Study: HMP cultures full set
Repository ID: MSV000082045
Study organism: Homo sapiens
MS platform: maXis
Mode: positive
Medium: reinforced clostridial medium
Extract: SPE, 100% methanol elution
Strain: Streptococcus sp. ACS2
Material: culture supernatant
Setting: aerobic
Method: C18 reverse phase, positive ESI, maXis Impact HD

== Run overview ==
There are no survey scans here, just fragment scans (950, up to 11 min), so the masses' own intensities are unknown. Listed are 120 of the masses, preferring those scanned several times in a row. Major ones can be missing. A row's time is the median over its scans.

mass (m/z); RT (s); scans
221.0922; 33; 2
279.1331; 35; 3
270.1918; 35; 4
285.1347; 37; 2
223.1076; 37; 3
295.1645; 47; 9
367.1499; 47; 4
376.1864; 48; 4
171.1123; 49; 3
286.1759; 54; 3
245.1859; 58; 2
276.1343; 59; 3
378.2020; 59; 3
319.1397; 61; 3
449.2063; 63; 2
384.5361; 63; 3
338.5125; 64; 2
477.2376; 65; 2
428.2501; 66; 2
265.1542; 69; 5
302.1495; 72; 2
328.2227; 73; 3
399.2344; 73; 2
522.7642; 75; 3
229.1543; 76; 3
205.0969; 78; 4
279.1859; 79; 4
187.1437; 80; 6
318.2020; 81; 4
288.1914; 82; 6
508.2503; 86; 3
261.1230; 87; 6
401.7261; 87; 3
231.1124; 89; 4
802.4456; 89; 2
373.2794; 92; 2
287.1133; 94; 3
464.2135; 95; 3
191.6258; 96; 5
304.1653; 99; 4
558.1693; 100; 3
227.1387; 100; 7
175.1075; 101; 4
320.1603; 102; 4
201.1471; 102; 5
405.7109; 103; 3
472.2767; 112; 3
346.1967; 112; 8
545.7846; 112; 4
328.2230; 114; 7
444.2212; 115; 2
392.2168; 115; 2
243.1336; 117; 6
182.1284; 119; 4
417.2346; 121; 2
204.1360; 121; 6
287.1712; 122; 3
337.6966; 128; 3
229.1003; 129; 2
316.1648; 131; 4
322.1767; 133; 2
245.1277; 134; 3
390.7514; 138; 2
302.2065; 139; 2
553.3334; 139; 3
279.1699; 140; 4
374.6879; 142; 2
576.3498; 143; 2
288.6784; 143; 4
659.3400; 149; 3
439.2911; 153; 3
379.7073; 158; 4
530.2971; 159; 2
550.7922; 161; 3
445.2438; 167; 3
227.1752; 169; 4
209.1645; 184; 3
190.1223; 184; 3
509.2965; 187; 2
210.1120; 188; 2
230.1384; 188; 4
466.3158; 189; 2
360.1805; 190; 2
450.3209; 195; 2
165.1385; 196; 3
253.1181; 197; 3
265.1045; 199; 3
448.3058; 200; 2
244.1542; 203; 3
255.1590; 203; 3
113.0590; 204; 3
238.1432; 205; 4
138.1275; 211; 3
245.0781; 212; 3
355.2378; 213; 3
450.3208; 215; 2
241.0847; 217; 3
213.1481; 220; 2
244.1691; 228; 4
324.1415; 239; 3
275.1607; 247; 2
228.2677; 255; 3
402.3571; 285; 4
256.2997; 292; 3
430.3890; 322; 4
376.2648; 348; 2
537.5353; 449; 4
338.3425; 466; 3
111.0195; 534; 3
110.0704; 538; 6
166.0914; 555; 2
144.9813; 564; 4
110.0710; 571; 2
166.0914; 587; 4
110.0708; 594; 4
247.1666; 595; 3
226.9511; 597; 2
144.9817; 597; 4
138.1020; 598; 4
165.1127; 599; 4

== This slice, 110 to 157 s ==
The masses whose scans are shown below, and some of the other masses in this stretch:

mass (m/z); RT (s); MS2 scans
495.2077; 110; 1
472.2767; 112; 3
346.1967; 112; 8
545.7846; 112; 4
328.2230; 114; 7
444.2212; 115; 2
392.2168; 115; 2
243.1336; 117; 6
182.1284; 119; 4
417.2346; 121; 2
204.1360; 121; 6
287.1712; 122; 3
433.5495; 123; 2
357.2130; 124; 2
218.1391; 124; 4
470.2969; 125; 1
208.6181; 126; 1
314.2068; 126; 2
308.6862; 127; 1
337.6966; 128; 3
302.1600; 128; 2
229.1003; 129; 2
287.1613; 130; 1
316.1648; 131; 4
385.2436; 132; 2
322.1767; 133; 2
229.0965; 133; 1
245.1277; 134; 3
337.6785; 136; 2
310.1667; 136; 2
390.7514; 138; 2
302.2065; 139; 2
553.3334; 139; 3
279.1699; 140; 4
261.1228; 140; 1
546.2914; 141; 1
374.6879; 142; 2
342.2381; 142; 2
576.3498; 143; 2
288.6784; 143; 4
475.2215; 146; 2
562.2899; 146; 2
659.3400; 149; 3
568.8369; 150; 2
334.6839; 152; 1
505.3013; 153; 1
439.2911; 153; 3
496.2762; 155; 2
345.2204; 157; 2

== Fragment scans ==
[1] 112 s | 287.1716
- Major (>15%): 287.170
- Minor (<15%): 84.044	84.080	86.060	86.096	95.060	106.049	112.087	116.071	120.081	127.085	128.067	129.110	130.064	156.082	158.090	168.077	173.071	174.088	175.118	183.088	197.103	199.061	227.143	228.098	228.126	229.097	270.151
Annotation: Ion C12H23N4O4+, likely [M+H]+ of C12H22N4O4; structure open. A better scan would help confirm this.
Peak assignments: 84.044 C4H6NO+ | 84.080 C5H10N+ | 86.060 C4H8NO+ | 86.096 C5H12N+ | 95.060 C5H7N2+ | 106.049 C3H8NO3+ | 127.085 C6H11N2O+ | 130.064 C9H8N+ | 173.071 C10H9N2O+ | 175.118 C6H15N4O2+ | 183.088 C9H13NO3+• | 197.103 C8H13N4O2+ | 228.098 C9H14N3O4+ | 287.170 C12H23N4O4+ precursor

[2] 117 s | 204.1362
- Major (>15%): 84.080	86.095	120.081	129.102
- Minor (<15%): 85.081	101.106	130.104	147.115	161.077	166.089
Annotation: Precursor loses C2H5NO2 to 129.102. By mass alone: 129.102 C6H13N2O+, 86.095 C5H12N+, 84.080 C5H10N+. Commonly read as 86.095 (leucine or isoleucine immonium), 84.080 (lysine or pipecolate immonium), though other structures fit. No confident formula. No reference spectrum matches.

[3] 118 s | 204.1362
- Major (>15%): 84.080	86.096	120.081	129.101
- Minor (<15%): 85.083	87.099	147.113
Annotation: By mass alone: 86.096 C5H12N+, 84.080 C5H10N+. Commonly read as 86.096 (leucine or isoleucine immonium), 84.080 (lysine or pipecolate immonium), though other structures fit. No confident formula. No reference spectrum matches.

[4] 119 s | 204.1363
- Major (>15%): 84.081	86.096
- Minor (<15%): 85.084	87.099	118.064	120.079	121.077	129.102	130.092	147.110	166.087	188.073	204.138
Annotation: By mass alone: 86.096 C5H12N+, 84.081 C5H10N+. Commonly read as 86.096 (leucine or isoleucine immonium), 84.081 (lysine or pipecolate immonium), though other structures fit. No confident formula. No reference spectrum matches.

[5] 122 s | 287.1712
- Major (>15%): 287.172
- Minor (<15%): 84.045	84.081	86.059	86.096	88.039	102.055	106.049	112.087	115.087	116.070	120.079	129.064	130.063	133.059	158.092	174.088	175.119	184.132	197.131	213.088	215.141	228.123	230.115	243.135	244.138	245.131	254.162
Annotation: Ion C12H23N4O4+, likely [M+H]+ of C12H22N4O4; structure open.
Peak assignments: 84.045 C4H6NO+ | 84.081 C5H10N+ | 86.059 C4H8NO+ | 86.096 C5H12N+ | 88.039 C3H6NO2+ | 102.055 C4H8NO2+ | 106.049 C3H8NO3+ | 112.087 C5H10N3+ | 115.087 C5H11N2O+ | 116.070 C5H10NO2+ | 133.059 C4H9N2O3+ | 158.092 C6H12N3O2+ | 175.119 C6H15N4O2+ | 184.132 C10H18NO2+ | 228.123 C11H18NO4+ | 287.172 C12H23N4O4+ precursor

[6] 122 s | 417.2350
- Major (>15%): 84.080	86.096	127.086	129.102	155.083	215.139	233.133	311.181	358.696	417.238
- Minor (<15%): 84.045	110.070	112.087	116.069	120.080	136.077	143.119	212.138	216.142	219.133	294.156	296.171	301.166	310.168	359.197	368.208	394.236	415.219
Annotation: By mass alone: 129.102 C6H13N2O+, 116.069 C5H10NO2+, 86.096 C5H12N+, 84.080 C5H10N+, 84.045 C4H6NO+. Commonly read as 86.096 (leucine or isoleucine immonium), 84.080 (lysine or pipecolate immonium), though other structures fit. No confident formula. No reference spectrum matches.

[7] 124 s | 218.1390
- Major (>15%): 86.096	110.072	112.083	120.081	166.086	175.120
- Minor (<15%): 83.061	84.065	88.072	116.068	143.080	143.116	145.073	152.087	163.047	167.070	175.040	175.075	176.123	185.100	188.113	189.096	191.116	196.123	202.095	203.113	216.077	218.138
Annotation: The ion is C10H20NO4+.
Peak assignments: 86.096 C5H12N+ | 166.086 C9H12NO2+ | 218.138 C10H20NO4+ precursor

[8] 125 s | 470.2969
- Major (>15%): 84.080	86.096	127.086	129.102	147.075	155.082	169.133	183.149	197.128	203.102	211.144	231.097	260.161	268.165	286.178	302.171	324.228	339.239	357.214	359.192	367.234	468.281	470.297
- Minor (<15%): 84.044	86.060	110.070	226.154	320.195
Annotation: Ion C22H40N5O6+, likely [M+H]+ of C22H39N5O6; structure open.
Peak assignments: 84.044 C4H6NO+ | 84.080 C5H10N+ | 86.060 C4H8NO+ | 86.096 C5H12N+ | 110.070 C5H8N3+ | 127.086 C6H11N2O+ | 129.102 C6H13N2O+ | 147.075 C5H11N2O3+ | 155.082 C7H11N2O2+ | 169.133 C9H17N2O+ | 183.149 C10H19N2O+ | 197.128 C10H17N2O2+ | 203.102 C8H15N2O4+ | 211.144 C11H19N2O2+ | 226.154 C11H20N3O2+ | 231.097 C9H15N2O5+ | 320.195 C17H26N3O3+ | 470.297 C22H40N5O6+ precursor

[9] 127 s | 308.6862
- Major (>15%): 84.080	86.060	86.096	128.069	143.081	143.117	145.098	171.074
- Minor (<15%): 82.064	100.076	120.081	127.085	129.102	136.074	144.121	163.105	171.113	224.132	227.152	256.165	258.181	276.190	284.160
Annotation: By mass alone: 100.076 C5H10NO+, 86.096 C5H12N+, 86.060 C4H8NO+, 84.080 C5H10N+. Commonly read as 86.096 (leucine or isoleucine immonium), 84.080 (lysine or pipecolate immonium), though other structures fit. No confident formula. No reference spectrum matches.

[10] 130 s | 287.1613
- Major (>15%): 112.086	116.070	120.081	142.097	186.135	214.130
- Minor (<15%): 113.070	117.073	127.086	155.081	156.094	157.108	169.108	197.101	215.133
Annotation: By mass alone: 116.070 C5H10NO2+. No confident formula. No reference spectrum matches.

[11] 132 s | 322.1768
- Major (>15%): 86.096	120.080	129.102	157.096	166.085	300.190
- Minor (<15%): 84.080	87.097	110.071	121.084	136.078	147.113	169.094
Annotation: Ion C16H24N3O4+, likely [M+H]+ of C16H23N3O4; structure open.
Peak assignments: 84.080 C5H10N+ | 86.096 C5H12N+ | 110.071 C5H8N3+ | 129.102 C6H13N2O+ | 147.113 C6H15N2O2+ | 157.096 C7H13N2O2+ | 166.085 C9H12NO2+

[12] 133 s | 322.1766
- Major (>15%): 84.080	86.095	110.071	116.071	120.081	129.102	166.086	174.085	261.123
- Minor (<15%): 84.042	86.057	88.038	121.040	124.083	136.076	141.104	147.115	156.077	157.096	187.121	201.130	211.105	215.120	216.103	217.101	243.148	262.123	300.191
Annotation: Ion C16H24N3O4+, likely [M+H]+ of C16H23N3O4; structure open.
Peak assignments: 84.080 C5H10N+ | 86.095 C5H12N+ | 88.038 C3H6NO2+ | 110.071 C5H8N3+ | 116.071 C5H10NO2+ | 121.040 C6H5N2O+ | 129.102 C6H13N2O+ | 136.076 C8H10NO+ | 147.115 C11H15+ | 156.077 C6H10N3O2+ | 157.096 C7H13N2O2+ | 166.086 C9H12NO2+ | 187.121 C12H15N2+ | 211.105 C10H15N2O3+ | 243.148 C15H19N2O+ | 261.123 C14H17N2O3+

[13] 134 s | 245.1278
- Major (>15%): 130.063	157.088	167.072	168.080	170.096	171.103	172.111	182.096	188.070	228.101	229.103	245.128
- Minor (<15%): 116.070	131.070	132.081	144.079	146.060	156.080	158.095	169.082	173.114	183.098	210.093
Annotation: The ion is C14H17N2O2+.
Peak assignments: 116.070 C5H10NO2+ | 132.081 C9H10N+ | 144.079 C10H10N+ | 146.060 C9H8NO+ | 156.080 C11H10N+ | 157.088 C11H11N+• | 158.095 C11H12N+ | 167.072 C12H9N+• | 168.080 C12H10N+ | 170.096 C12H12N+ | 171.103 C12H13N+• | 172.111 C12H14N+ | 182.096 C13H12N+ | 188.070 C11H10NO2+ | 228.101 C14H14NO2+ | 245.128 C14H17N2O2+ precursor

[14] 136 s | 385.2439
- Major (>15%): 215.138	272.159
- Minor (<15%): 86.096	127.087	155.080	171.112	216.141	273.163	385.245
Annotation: Ion C18H33N4O5+, likely [M+H]+ of C18H32N4O5; structure open.
Peak assignments: 86.096 C5H12N+ | 127.087 C6H11N2O+ | 155.080 C7H11N2O2+ | 171.112 C8H15N2O2+ | 215.138 C10H19N2O3+ | 272.159 C12H22N3O4+ | 385.245 C18H33N4O5+ precursor
Possible structures for C18H32N4O5 [M+H]+ (probability): CCC(C)C(N)C(=O)NCC(=O)N1CCCC1C(=O)NC(C(=O)O)C(C)C (in silico) 11% | CC(C)CC(N)C(=O)NCC(=O)N1CCCC1C(=O)NC(C(=O)O)C(C)C (in silico) 11% | something else 78%

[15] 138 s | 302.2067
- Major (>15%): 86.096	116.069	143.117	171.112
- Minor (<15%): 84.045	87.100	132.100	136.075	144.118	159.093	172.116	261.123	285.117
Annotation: Ion C14H28N3O4+, likely [M+H]+ of C14H27N3O4; structure open.
Peak assignments: 84.045 C4H6NO+ | 86.096 C5H12N+ | 116.069 C5H10NO2+ | 136.075 C8H10NO+ | 143.117 C7H15N2O+ | 171.112 C8H15N2O2+
Possible structures for C14H27N3O4 [M+H]+ (probability): Gly-Ile-Ile, CCC(C)C(NC(=O)C(NC(=O)CN)C(C)CC)C(=O)O 17% | Gly-Leu-Ile, CCC(C)C(NC(=O)C(CC(C)C)NC(=O)CN)C(=O)O 5% | Gly-Ile-Leu, CCC(C)C(NC(=O)CN)C(=O)NC(CC(C)C)C(=O)O 4% | something else 74%

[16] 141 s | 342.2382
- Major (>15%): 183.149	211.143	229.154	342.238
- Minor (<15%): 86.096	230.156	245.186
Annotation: Neutral formula C17H31N3O4 ([M+H]+); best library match diprotin A, SMILES CCC(C)C(N)C(=O)N1CCCC1C(=O)NC(C(=O)O)C(C)CC. A positional isomer or stereoisomer could give the same spectrum.
Peak assignments: 86.096 C5H12N+ | 183.149 C10H19N2O+ | 211.143 C11H19N2O2+ | 229.154 C11H21N2O3+ | 342.238 C17H32N3O4+ precursor

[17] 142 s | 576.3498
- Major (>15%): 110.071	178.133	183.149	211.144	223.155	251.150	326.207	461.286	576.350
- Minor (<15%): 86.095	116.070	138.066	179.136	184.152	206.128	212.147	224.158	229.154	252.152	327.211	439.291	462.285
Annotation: Ion C28H46N7O6+, likely [M+H]+ of C28H45N7O6; structure open. Class: Polypeptides.
Peak assignments: 86.095 C5H12N+ | 110.071 C5H8N3+ | 116.070 C5H10NO2+ | 138.066 C6H8N3O+ | 178.133 C10H16N3+ | 183.149 C10H19N2O+ | 206.128 C11H16N3O+ | 211.144 C11H19N2O2+ | 223.155 C11H19N4O+ | 229.154 C11H21N2O3+ | 251.150 C12H19N4O2+ | 576.350 C28H46N7O6+ precursor
Possible structures for C28H45N7O6 [M+H]+ (probability): CC(C)CC(NC(=O)C1CCCN1C(=O)C(CC(C)C)NC(=O)C(N)Cc1cnc[nH]1)C(=O)N1CCCC1C(=O)O 13% | CCC(C)C(NC(=O)C1CCCN1C(=O)C(NC(=O)C(N)Cc1cnc[nH]1)C(C)CC)C(=O)N1CCCC1C(=O)O (in silico) 4% | CCC(C)C(NC(=O)C(N)Cc1cnc[nH]1)C(=O)N1CCCC1C(=O)NC(CC(C)C)C(=O)N1CCCC1C(=O)O (in silico) 3% | something else 80%

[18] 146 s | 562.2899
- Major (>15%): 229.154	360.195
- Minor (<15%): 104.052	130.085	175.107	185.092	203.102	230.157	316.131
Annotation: Ion C24H44N5O8S+, likely [M+H]+ of C24H43N5O8S; structure open.
Peak assignments: 104.052 C4H10NS+ | 130.085 C6H12NO2+ | 175.107 C7H15N2O3+ | 185.092 C8H13N2O3+ | 203.102 C8H15N2O4+ | 229.154 C11H21N2O3+ | 316.131 C13H22N3O4S+

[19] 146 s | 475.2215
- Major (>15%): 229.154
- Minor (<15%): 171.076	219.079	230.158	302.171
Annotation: Ion C20H35N4O7S+, likely [M+H]+ of C20H34N4O7S; structure open.
Peak assignments: 171.076 C7H11N2O3+ | 229.154 C11H21N2O3+
Possible structures for C20H34N4O7S [M+H]+ (probability): CCC(C)C(NC(=O)C1CCCN1C(=O)C(CCSC)NC(=O)C(N)CC(=O)O)C(=O)O (in silico) 12% | CSCCC(NC(=O)C(N)CC(=O)O)C(=O)N1CCCC1C(=O)NC(CC(C)C)C(=O)O (in silico) 4% | something else 84%

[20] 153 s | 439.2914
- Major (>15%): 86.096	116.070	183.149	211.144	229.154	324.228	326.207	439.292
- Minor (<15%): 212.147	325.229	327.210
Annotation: Ion C22H39N4O5+, likely [M+H]+ of C22H38N4O5; structure open.
Peak assignments: 86.096 C5H12N+ | 116.070 C5H10NO2+ | 183.149 C10H19N2O+ | 211.144 C11H19N2O2+ | 229.154 C11H21N2O3+ | 439.292 C22H39N4O5+ precursor
Possible structures for C22H38N4O5 [M+H]+ (probability): CC(C)CC(N)C(=O)N1CCCC1C(=O)NC(CC(C)C)C(=O)N1CCCC1C(=O)O (in silico) 7% | CCC(C)C(N)C(=O)N1CCCC1C(=O)NC(CC(C)C)C(=O)N1CCCC1C(=O)O (in silico) 4% | CCC(C)C(NC(=O)C1CCCN1C(=O)C(N)CC(C)C)C(=O)N1CCCC1C(=O)O (in silico) 3% | something else 86%

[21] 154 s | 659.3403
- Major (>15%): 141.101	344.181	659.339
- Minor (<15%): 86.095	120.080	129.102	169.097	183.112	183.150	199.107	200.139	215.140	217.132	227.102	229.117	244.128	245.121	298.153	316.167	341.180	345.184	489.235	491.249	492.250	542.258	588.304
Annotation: Ion C32H47N6O9+, likely [M+H]+ of C32H46N6O9; structure open. Class: Carboxylic acids and derivatives.
Peak assignments: 86.095 C5H12N+ | 129.102 C6H13N2O+ | 141.101 C7H13N2O+ | 169.097 C8H13N2O2+ | 183.112 C9H15N2O2+ | 199.107 C9H15N2O3+ | 200.139 C9H18N3O2+ | 217.132 C13H17N2O+ | 244.128 C10H18N3O4+ | 298.153 C17H20N3O2+ | 316.167 C22H22NO+ | 542.258 C27H36N5O7+ | 659.339 C32H47N6O9+ precursor
Possible structures for C32H46N6O9 [M+H]+ (probability): CC(N)C(=O)N1CCCC1C(=O)NC(Cc1ccccc1)C(=O)N1CCCC1C(=O)NC(CCC(=O)O)C(=O)NC(C(=O)O)C(C)C (in silico) 23% | something else 77%

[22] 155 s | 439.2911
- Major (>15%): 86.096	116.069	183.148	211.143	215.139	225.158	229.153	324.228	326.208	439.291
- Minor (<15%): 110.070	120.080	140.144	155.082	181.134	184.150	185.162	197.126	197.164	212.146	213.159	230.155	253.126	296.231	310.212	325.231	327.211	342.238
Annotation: Ion C22H39N4O5+, likely [M+H]+ of C22H38N4O5; structure open. Class: Polypeptides.
Peak assignments: 86.096 C5H12N+ | 110.070 C5H8N3+ | 116.069 C5H10NO2+ | 181.134 C10H17N2O+ | 183.148 C10H19N2O+ | 197.126 C10H17N2O2+ | 197.164 C11H21N2O+ | 211.143 C11H19N2O2+ | 213.159 C11H21N2O2+ | 215.139 C10H19N2O3+ | 225.158 C12H21N2O2+ | 229.153 C11H21N2O3+ | 296.231 C16H30N3O2+ | 342.238 C17H32N3O4+ | 439.291 C22H39N4O5+ precursor
Possible structures for C22H38N4O5 [M+H]+ (probability): CC(C)CC(N)C(=O)N1CCCC1C(=O)NC(CC(C)C)C(=O)N1CCCC1C(=O)O (in silico) 7% | CCC(C)C(N)C(=O)N1CCCC1C(=O)NC(CC(C)C)C(=O)N1CCCC1C(=O)O (in silico) 4% | CCC(C)C(NC(=O)C1CCCN1C(=O)C(N)CC(C)C)C(=O)N1CCCC1C(=O)O (in silico) 3% | something else 86%

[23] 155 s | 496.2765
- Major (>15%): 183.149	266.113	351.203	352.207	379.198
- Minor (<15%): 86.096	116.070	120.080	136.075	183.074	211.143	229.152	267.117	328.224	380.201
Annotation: Ion C23H38N5O7+, likely [M+H]+ of C23H37N5O7; structure open. Class: Polypeptides.
Peak assignments: 86.096 C5H12N+ | 116.070 C5H10NO2+ | 136.075 C8H10NO+ | 183.149 C10H19N2O+ | 211.143 C11H19N2O2+ | 266.113 C12H16N3O4+
Possible structures for C23H37N5O7 [M+H]+ (probability): CCC(C)C(NC(=O)C1CCCN1C(=O)CNC(=O)C1CCC(=O)N1)C(=O)NC(C(=O)O)C(C)C (in silico) 15% | CC(C)CC(NC(=O)C1CCCN1C(=O)CNC(=O)C1CCC(=O)N1)C(=O)NC(C(=O)O)C(C)C (in silico) 4% | something else 81%

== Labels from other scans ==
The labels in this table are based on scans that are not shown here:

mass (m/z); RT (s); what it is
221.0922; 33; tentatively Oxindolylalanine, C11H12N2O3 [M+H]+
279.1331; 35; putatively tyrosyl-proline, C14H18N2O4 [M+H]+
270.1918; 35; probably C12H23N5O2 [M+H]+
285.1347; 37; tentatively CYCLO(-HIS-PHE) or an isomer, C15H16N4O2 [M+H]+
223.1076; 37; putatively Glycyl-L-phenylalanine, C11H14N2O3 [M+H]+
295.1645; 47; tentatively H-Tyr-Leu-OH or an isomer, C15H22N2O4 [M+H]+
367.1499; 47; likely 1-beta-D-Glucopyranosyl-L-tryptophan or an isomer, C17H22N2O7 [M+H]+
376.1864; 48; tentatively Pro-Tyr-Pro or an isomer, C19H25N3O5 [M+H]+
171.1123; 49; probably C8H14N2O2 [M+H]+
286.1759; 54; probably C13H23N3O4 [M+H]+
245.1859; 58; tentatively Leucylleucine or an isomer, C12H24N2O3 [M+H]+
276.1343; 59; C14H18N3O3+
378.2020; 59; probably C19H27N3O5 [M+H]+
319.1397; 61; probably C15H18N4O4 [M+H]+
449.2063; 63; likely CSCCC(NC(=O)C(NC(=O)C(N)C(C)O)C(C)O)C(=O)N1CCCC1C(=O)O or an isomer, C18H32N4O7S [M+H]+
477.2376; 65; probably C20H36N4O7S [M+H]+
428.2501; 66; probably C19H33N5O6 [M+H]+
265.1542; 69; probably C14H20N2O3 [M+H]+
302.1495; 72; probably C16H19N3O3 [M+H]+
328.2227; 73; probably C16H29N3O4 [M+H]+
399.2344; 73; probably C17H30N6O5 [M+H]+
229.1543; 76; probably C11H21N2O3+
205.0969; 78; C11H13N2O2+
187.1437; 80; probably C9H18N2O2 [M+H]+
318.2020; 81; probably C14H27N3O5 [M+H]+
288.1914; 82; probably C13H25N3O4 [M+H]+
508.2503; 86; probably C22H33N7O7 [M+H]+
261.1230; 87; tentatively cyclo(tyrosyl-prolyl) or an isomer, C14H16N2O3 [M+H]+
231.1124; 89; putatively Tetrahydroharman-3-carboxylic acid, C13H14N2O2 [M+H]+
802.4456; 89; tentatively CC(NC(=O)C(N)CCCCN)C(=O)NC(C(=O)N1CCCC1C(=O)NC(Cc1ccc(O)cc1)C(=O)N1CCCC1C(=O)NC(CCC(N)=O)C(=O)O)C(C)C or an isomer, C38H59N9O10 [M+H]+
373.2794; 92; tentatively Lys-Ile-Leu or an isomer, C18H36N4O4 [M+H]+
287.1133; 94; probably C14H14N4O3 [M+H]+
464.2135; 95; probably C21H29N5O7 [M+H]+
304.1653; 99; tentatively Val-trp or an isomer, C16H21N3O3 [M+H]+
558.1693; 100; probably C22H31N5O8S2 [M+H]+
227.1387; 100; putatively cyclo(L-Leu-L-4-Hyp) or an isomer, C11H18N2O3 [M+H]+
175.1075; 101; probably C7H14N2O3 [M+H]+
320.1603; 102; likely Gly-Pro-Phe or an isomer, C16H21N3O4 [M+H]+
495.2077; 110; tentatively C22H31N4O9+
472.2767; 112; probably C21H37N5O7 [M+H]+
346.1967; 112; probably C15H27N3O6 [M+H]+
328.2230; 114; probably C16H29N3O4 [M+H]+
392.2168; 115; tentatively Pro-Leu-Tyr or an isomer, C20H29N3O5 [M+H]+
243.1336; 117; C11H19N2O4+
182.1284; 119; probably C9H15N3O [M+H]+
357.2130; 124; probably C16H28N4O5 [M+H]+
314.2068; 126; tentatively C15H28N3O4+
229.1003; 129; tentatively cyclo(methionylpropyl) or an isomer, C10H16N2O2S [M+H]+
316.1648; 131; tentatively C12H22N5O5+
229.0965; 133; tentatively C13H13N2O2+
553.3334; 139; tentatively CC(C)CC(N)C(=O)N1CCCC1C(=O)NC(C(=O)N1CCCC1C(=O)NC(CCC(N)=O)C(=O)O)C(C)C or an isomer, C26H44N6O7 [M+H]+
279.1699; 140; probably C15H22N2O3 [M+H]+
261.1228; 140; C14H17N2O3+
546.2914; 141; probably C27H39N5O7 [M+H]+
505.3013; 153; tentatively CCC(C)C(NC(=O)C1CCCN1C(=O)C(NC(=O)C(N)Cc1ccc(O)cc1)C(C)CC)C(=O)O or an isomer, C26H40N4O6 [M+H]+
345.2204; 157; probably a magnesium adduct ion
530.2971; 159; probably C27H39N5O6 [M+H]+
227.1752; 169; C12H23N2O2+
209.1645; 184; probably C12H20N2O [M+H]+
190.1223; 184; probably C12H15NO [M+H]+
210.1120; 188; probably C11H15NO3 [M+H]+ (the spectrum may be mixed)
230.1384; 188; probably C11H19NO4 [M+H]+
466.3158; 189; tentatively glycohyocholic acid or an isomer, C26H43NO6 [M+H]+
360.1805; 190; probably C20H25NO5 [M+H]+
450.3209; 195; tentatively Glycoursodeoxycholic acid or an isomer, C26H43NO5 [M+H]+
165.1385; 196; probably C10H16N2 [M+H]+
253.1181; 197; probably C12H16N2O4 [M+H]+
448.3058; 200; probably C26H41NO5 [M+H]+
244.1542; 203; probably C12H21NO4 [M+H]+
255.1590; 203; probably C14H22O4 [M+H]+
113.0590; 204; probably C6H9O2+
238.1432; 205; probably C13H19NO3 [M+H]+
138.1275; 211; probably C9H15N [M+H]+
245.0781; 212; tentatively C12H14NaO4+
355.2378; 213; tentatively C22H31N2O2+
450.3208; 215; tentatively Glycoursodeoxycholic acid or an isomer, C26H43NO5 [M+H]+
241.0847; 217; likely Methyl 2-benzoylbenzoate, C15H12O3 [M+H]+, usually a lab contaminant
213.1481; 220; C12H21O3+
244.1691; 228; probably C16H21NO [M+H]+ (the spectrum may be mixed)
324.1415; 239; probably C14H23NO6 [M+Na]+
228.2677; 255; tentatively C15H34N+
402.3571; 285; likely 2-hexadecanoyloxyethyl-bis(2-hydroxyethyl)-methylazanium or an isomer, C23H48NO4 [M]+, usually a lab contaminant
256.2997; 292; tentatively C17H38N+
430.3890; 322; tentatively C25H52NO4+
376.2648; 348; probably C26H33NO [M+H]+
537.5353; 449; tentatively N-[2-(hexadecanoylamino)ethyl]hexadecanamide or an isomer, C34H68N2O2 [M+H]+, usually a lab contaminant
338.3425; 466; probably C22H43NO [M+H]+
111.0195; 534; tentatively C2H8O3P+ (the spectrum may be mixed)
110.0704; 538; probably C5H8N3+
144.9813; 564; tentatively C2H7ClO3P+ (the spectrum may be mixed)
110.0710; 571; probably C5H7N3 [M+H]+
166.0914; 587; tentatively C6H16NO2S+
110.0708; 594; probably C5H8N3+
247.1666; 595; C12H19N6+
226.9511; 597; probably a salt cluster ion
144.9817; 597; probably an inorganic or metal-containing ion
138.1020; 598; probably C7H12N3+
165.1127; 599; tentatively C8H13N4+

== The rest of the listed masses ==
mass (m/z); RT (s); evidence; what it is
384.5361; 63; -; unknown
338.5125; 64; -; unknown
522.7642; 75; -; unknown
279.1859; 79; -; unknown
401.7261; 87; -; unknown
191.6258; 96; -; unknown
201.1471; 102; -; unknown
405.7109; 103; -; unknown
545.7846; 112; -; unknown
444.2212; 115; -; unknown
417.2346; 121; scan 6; unknown
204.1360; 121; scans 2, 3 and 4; unknown
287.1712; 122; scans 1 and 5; probably C12H22N4O4 [M+H]+
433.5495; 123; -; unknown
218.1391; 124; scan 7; C10H20NO4+
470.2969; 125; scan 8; probably C22H39N5O6 [M+H]+
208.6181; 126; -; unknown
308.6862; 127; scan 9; unknown
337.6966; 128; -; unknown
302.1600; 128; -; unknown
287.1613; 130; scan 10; unknown
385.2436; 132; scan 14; probably C18H32N4O5 [M+H]+
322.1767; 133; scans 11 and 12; probably C16H23N3O4 [M+H]+
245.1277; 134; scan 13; C14H17N2O2+
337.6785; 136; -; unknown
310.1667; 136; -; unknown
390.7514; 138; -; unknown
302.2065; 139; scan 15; probably C14H27N3O4 [M+H]+
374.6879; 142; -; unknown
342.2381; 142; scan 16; putatively diprotin A or an isomer, C17H31N3O4 [M+H]+
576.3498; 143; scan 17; probably C28H45N7O6 [M+H]+
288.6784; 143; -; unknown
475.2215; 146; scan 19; probably C20H34N4O7S [M+H]+
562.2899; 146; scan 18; probably C24H43N5O8S [M+H]+
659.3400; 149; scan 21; probably C32H46N6O9 [M+H]+
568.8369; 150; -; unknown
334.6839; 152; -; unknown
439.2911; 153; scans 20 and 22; probably C22H38N4O5 [M+H]+
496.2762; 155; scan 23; probably C23H37N5O7 [M+H]+
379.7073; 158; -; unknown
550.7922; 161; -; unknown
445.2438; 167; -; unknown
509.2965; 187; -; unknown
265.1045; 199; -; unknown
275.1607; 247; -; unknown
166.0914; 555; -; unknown